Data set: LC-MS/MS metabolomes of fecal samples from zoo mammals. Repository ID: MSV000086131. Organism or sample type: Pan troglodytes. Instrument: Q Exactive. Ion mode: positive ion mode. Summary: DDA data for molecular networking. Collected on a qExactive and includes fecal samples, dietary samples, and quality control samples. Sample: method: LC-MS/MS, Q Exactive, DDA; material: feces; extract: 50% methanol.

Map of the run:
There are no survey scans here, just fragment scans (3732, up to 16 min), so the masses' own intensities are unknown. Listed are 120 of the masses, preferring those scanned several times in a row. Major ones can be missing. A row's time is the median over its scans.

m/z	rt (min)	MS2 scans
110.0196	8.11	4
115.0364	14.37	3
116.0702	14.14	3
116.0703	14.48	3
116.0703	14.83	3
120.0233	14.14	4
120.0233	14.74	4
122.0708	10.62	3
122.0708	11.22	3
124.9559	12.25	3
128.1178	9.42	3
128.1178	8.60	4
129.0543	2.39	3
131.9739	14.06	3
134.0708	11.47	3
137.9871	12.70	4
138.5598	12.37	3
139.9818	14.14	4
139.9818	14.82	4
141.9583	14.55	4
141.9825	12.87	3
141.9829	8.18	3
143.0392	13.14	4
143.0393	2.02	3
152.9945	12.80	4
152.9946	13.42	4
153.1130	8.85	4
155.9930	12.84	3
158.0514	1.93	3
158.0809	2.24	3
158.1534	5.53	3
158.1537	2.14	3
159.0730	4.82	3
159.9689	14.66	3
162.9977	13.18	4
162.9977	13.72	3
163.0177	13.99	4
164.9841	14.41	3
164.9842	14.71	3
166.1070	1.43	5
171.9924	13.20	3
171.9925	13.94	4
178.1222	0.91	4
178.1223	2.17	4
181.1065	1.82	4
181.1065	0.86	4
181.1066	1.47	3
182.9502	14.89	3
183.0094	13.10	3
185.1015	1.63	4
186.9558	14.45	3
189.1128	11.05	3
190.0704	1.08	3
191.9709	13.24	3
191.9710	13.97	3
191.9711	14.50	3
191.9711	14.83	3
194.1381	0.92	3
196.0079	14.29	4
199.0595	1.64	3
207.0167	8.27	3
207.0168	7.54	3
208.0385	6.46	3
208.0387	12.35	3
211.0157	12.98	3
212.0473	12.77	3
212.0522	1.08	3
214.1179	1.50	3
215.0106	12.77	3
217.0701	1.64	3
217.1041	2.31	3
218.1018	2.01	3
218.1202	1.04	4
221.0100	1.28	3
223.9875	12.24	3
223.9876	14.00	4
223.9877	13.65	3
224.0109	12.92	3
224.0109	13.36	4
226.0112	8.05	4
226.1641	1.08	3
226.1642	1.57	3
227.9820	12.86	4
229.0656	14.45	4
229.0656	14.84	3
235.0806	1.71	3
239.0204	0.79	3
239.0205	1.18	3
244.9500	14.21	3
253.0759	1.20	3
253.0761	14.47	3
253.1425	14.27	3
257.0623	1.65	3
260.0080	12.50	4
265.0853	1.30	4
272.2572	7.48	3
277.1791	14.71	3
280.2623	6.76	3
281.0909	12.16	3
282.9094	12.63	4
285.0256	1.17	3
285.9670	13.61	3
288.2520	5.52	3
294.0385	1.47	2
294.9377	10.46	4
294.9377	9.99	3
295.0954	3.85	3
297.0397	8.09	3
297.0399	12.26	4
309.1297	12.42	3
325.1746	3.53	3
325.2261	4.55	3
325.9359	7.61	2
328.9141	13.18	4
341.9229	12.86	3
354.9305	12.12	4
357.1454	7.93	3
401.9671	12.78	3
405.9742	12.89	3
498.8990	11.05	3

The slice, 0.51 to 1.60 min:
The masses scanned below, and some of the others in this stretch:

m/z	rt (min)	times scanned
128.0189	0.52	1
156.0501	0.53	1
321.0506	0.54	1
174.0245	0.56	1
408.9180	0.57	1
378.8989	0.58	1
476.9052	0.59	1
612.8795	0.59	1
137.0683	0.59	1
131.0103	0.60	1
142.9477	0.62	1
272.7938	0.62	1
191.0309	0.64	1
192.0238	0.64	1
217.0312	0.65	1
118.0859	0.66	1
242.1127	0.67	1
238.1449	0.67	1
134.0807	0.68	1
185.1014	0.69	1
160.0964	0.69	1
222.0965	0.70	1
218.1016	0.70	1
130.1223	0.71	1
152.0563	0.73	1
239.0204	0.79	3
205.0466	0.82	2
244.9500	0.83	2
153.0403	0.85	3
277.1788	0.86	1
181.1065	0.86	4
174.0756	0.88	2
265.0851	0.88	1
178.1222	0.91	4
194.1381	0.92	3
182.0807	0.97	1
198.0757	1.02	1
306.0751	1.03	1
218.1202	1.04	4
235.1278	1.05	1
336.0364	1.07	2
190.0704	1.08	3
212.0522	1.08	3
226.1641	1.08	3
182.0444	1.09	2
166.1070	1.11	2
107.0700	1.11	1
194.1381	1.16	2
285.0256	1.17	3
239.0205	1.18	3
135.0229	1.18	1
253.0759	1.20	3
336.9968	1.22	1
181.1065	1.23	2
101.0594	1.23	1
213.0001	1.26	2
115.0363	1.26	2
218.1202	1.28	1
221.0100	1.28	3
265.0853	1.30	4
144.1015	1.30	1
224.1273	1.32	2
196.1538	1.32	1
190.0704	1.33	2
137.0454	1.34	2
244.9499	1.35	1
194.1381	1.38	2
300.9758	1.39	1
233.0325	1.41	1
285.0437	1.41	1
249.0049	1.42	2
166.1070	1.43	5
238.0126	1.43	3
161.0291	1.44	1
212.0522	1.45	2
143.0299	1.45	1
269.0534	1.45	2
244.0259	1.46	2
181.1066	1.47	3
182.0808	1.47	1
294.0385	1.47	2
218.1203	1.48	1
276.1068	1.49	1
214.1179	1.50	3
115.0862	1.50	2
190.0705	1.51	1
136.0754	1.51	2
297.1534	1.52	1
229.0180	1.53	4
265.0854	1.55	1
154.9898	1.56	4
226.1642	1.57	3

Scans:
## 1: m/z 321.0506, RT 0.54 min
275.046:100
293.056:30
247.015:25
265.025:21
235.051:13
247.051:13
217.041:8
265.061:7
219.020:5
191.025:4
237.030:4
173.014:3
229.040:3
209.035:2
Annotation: Neutral losses: CO to 293.056, CH2O2 to 275.046, C2H2O3 to 247.051, C3H2O3 to 235.051. Candidate ion formulas, none certain: C14H10FN2O6+ 0.79; C12H14N2NaO5S+ 0.17. If C14H10FN2O6+: fragment formulas: 293.056 C13H10FN2O5+, 275.046 C13H8FN2O4+, 265.061 C12H10FN2O4+, 247.051 C12H8FN2O3+, 217.041 C11H6FN2O2+.

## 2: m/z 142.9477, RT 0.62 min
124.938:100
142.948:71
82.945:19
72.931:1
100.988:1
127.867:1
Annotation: Likely inorganic or metal-containing ion.

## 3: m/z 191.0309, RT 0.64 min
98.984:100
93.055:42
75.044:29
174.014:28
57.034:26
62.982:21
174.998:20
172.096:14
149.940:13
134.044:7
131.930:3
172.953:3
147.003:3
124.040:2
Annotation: The ion is C3H12O7P+. This ion alone may not settle the call.
Assigned peaks: 98.984 H4O4P+ loss of C3H8O3; 93.055 C3H9O3+ loss of H3PO4; 75.044 C3H7O2+; 57.034 C3H5O+

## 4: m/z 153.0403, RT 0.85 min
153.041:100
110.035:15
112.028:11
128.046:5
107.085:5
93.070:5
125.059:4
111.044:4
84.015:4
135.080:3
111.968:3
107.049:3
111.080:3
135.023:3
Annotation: Likely formula C5H4N4O2 ([M+H]+, ion C5H5N4O2+).

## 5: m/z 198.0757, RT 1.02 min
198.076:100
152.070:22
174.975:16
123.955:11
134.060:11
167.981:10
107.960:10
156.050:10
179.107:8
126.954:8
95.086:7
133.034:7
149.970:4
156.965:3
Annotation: Tentative composition C9H12NO4+.

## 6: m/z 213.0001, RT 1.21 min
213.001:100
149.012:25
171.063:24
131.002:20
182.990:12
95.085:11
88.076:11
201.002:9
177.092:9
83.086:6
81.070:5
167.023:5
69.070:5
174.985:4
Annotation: Neutral losses: CH2O to 182.990.

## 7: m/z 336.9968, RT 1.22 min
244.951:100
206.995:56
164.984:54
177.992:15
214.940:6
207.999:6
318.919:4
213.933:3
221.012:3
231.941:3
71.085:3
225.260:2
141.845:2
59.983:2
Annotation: Likely inorganic or metal-containing ion.

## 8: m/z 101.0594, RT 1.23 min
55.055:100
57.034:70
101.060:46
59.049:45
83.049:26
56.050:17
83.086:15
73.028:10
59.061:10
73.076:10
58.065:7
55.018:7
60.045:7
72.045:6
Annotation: Likely formula C5H8O2 ([M+H]+, ion C5H9O2+).
Assigned peaks: 101.060 C5H9O2+ (precursor); 83.049 C5H7O+ loss of H2O; 73.028 C3H5O2+ loss of C2H4; 59.049 C3H7O+ loss of C2H2O; 57.034 C3H5O+ loss of C2H4O; 55.055 C4H7+ loss of CH2O2; 55.018 C3H3O+ loss of C2H6O
Possible structures (probability): 3-Hydroxy-2-methyl-[S-(R,R)]-butanoic acid, CC(O)C(C)C(=O)O as [M+H-H2O]+ 7%; 5-valerolactone, O=C1CCCCO1 as [M+H]+ 5%; CCC(=O)C(C)=O as [M+H]+ 4%; Coffee furanone, CC1OCCC1=O as [M+H]+ 3%; not listed 81%

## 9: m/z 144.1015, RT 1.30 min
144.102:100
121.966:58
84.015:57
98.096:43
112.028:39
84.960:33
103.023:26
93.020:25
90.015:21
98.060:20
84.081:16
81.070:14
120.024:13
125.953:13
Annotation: Tentative composition C7H14NO2+. Much of the strong signal is not assigned to this ion.

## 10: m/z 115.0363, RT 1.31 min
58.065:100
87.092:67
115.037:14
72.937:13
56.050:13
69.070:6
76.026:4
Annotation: Unassigned.

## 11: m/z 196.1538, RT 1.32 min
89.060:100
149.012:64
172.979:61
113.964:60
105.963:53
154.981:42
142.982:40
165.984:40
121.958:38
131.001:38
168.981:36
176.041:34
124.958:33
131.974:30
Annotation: Tentative composition C8H22NO4+. The call may need more than this one scan. Much of the strong signal is not assigned to this ion.

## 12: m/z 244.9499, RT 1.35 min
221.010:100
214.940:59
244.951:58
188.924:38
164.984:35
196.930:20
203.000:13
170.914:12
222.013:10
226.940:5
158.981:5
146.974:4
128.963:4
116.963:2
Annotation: Likely inorganic or metal-containing ion.

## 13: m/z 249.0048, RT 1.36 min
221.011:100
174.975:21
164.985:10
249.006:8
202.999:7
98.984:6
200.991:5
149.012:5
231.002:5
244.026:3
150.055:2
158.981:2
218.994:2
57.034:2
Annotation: Neutral losses: CO to 221.011. Candidate ion formulas, none certain: C8H9O7S+ 0.10.

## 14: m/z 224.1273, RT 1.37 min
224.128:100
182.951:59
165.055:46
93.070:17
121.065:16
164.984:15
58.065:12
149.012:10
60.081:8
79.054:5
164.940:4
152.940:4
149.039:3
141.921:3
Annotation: The ion is C12H18NO3+. This scan alone may not settle the call.
Assigned peaks: 224.128 C12H18NO3+ (precursor); 165.055 C9H9O3+ loss of C3H9N; 121.065 C8H9O+; 93.070 C7H9+; 79.054 C6H7+; 60.081 C3H10N+; 58.065 C3H8N+
Possible structures for C12H18NO3 [M]+ (probability): tyrosine betaine, C[N+](C)(C)C(Cc1ccc(O)cc1)C(=O)O 9%; C[N+](C)(C)CC(OC(=O)O)c1ccccc1 (in silico) 4%; not listed 87%

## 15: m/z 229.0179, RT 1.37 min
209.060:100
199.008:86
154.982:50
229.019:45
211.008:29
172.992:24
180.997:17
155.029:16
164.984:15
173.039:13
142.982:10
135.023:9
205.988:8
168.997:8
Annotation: Neutral losses: H2O to 211.008, CH2O to 199.008.

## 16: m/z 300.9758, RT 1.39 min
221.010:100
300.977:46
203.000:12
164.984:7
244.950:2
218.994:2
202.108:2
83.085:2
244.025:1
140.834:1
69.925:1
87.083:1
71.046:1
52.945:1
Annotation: Neutral losses: HPO3 to 221.010, H3PO4 to 203.000.

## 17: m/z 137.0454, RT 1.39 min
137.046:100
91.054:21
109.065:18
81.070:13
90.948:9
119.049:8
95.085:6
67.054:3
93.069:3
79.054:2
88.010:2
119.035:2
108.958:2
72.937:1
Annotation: The ion is C5H5N4O+.

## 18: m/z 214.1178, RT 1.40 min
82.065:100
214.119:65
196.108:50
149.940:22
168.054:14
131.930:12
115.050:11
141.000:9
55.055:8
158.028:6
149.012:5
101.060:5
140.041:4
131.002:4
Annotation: Tentative composition C9H16N3O3+.
Assigned peaks: 214.119 C9H16N3O3+ (precursor); 196.108 C9H14N3O2+ loss of H2O; 115.050 C4H7N2O2+ loss of C5H9NO; 101.060 C5H9O2+; 82.065 C5H8N+; 55.055 C4H7+

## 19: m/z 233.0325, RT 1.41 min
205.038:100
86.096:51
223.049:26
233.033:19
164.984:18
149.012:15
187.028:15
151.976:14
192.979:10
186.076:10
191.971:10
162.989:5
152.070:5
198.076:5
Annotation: Reads as iron adduct ion (FeC5H13N4O3+).

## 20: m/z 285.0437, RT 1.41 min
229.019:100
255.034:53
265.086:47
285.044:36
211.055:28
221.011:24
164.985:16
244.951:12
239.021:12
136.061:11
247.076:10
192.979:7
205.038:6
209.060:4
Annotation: Neutral losses: CH2O to 255.034.

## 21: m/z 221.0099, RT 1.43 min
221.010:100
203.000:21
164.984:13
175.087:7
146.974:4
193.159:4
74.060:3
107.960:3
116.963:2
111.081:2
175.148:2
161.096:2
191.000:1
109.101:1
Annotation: Reads as iron adduct ion (FeC6H13O5+).

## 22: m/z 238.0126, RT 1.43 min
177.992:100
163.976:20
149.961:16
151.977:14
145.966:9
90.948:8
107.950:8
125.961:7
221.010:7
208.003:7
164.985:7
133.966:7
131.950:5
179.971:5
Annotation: Likely inorganic or metal-containing ion.

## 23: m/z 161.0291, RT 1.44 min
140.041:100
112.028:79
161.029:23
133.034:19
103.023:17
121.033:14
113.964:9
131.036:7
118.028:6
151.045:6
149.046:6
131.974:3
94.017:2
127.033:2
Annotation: Reads as magnesium adduct ion (MgC5H8NO2Na+).

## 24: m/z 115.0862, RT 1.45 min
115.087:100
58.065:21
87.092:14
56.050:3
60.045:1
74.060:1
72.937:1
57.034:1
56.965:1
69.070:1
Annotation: Tentatively 1,3-Dimethyl-2-imidazolidinone, CN1CCN(C)C1=O (C5H10N2O, [M+H]+).
Assigned peaks: 115.087 C5H11N2O+ (precursor); 87.092 C4H11N2+ loss of CO; 74.060 C3H8NO+ loss of C2H3N; 60.045 C2H6NO+ loss of C3H5N; 58.065 C3H8N+ loss of C2H3NO; 57.034 C3H5O+ loss of C2H6N2; 56.050 C3H6N+ loss of C2H5NO
Possible structures for C5H10N2O [M+H]+ (probability): 1,3-Dimethyl-2-imidazolidinone, CN1CCN(C)C1=O 67%; 1-methylpiperazin-2-one, CN1CCNCC1=O 7%; not listed 26%

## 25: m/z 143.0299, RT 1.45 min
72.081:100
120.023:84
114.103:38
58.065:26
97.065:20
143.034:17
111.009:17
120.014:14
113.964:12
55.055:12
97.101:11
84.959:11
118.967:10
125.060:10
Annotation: Unassigned.

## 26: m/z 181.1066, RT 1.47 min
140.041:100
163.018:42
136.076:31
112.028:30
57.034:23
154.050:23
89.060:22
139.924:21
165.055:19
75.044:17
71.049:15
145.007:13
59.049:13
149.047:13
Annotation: Likely formula C7H16O5 ([M+H]+, ion C7H17O5+). Much of the strong signal is not assigned to this ion.

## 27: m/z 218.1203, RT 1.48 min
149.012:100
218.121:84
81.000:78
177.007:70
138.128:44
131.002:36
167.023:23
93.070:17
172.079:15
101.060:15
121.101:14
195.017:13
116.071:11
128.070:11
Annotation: Tentative composition C10H20NO2S+.

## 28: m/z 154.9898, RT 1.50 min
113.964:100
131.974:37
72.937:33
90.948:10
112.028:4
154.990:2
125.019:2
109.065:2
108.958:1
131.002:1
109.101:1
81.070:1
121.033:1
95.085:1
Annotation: Likely inorganic or metal-containing ion.

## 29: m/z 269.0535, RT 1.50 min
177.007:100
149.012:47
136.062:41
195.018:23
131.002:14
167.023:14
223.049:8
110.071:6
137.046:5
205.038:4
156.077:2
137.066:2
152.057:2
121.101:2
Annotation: Likely metal adduct ion. This scan alone may not settle the call.

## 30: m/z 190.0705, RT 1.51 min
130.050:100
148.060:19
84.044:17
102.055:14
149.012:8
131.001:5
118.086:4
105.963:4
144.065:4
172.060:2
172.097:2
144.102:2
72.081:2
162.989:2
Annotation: Level 2: N-acetyl-dl-glutamic acid | C7H11NO5 | [M+H]+ | CC(=O)NC(CCC(=O)O)C(=O)O. Class: Carboxylic acids and derivatives.
Assigned peaks: 172.060 C7H10NO4+ loss of H2O; 148.060 C5H10NO4+ loss of C2H2O; 144.065 C6H10NO3+ loss of CH2O2; 130.050 C5H8NO3+ (piece *CC(NC(C)=O)C(=O)O); 102.055 C4H8NO2+ loss of C3H4O3; 84.044 C4H6NO+

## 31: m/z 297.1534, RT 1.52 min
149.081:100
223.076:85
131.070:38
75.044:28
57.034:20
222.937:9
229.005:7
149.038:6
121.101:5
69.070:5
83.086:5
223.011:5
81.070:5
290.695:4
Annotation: Tentative composition C12H25O8+.
Assigned peaks: 149.081 C6H13O4+; 131.070 C6H11O3+; 121.101 C9H13+; 83.086 C6H11+; 81.070 C6H9+; 75.044 C3H7O2+; 69.070 C5H9+; 57.034 C3H5O+

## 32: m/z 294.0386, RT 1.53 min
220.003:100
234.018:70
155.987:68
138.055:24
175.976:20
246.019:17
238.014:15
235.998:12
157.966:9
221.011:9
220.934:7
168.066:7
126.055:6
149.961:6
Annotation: Reads as iron adduct ion (FeC9H18O7+). This scan alone may not settle the call.

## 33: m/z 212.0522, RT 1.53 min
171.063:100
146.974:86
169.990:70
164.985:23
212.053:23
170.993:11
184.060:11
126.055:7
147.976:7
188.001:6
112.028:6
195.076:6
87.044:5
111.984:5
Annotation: Elutes with scan 30, and the two masses fit one molecule, C7H11NO5, as [M+H]+ there and [M+Na]+ here. That would make the ion C7H11NNaO5+.

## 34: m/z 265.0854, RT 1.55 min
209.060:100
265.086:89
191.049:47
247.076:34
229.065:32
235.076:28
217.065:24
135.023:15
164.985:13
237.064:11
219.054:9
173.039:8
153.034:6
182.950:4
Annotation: Reads as calcium adduct ion (CaC12H16N3Na+). This scan alone may not settle the call.

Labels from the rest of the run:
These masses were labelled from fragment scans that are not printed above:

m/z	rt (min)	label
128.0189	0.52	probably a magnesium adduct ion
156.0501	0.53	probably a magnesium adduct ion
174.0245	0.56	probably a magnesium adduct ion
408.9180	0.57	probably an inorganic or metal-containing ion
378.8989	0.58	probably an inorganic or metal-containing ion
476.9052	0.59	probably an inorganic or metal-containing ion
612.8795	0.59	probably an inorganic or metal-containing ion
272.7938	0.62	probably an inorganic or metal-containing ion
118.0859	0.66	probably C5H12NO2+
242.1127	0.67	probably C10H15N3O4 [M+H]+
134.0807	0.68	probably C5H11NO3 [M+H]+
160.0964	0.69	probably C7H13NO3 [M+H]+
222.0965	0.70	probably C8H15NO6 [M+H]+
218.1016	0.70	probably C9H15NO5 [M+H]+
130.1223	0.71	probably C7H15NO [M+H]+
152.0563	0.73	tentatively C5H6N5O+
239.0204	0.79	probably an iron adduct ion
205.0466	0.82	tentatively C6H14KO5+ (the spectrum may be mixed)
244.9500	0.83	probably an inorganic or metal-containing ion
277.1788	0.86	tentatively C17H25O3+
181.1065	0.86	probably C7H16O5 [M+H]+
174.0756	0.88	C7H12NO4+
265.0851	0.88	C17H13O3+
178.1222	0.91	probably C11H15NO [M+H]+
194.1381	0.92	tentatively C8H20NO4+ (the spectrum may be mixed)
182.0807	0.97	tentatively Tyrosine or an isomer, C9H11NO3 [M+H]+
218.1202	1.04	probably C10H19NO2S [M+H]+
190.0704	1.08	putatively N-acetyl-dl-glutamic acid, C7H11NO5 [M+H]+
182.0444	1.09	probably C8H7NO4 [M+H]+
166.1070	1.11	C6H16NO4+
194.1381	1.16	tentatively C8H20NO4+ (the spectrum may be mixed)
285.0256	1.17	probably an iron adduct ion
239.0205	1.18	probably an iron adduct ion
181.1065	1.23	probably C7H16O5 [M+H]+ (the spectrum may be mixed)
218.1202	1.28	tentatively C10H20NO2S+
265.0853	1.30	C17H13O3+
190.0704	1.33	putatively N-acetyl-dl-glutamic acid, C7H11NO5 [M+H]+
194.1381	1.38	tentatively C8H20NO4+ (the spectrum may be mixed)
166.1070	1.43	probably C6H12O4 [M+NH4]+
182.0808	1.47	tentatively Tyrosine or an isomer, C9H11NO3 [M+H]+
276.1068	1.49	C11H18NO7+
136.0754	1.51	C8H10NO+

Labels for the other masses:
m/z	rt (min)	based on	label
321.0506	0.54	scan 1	no label
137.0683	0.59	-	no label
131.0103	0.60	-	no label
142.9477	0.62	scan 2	probably an inorganic or metal-containing ion
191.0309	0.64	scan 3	probably C3H12O7P+
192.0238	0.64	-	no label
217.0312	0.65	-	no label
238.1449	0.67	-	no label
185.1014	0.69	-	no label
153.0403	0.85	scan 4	probably C5H4N4O2 [M+H]+
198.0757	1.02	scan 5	tentatively C9H12NO4+
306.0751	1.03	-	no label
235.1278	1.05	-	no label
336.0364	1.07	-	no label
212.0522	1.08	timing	probably [M+Na]+ of the molecule that gives 190.0704 (putatively N-acetyl-dl-glutamic acid)
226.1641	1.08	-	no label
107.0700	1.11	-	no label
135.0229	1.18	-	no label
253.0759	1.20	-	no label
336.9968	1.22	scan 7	probably an inorganic or metal-containing ion
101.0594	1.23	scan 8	probably C5H8O2 [M+H]+
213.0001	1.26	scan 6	no label
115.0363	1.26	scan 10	no label
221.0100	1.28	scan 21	probably an iron adduct ion
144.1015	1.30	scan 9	tentatively C7H14NO2+ (the spectrum may be mixed)
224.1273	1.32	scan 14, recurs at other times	probably C12H18NO3+ (perhaps background, or a peak's tail)
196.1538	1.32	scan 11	tentatively C8H22NO4+ (the spectrum may be mixed)
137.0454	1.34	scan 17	probably C5H5N4O+
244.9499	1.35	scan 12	probably an inorganic or metal-containing ion
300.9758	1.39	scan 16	no label
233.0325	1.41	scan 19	probably an iron adduct ion
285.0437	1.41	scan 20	no label
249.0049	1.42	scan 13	no label
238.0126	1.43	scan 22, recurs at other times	probably an inorganic or metal-containing ion (perhaps background, or a peak's tail)
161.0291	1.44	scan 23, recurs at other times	probably a magnesium adduct ion (perhaps background, or a peak's tail)
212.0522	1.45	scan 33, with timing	probably [M+Na]+ of the molecule that gives 190.0705 (putatively N-acetyl-dl-glutamic acid)
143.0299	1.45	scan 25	no label
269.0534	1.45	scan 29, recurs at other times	probably a metal adduct ion (perhaps background, or a peak's tail)
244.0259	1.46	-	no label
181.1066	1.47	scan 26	probably C7H16O5 [M+H]+ (the spectrum may be mixed)
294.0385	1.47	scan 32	probably an iron adduct ion
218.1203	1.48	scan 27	tentatively C10H20NO2S+
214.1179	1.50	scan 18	tentatively C9H16N3O3+
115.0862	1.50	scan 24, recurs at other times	tentatively 1,3-Dimethyl-2-imidazolidinone, C5H10N2O [M+H]+ (perhaps background, or a peak's tail)
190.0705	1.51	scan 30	putatively N-acetyl-dl-glutamic acid, C7H11NO5 [M+H]+
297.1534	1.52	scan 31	tentatively C12H25O8+
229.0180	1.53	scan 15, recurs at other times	no label (perhaps background, or a peak's tail)
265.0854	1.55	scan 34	probably a calcium adduct ion
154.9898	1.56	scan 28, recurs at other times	probably an inorganic or metal-containing ion (perhaps background, or a peak's tail)
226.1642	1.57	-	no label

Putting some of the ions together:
- At 1.08 min, 2 masses probably come from one molecule, putatively N-acetyl-dl-glutamic acid (C7H11NO5): 190.0704 [M+H]+ and 212.0522 [M+Na]+.
- At 1.51 min, 2 masses probably come from one molecule, putatively N-acetyl-dl-glutamic acid (C7H11NO5): 190.0705 [M+H]+ and 212.0522 [M+Na]+.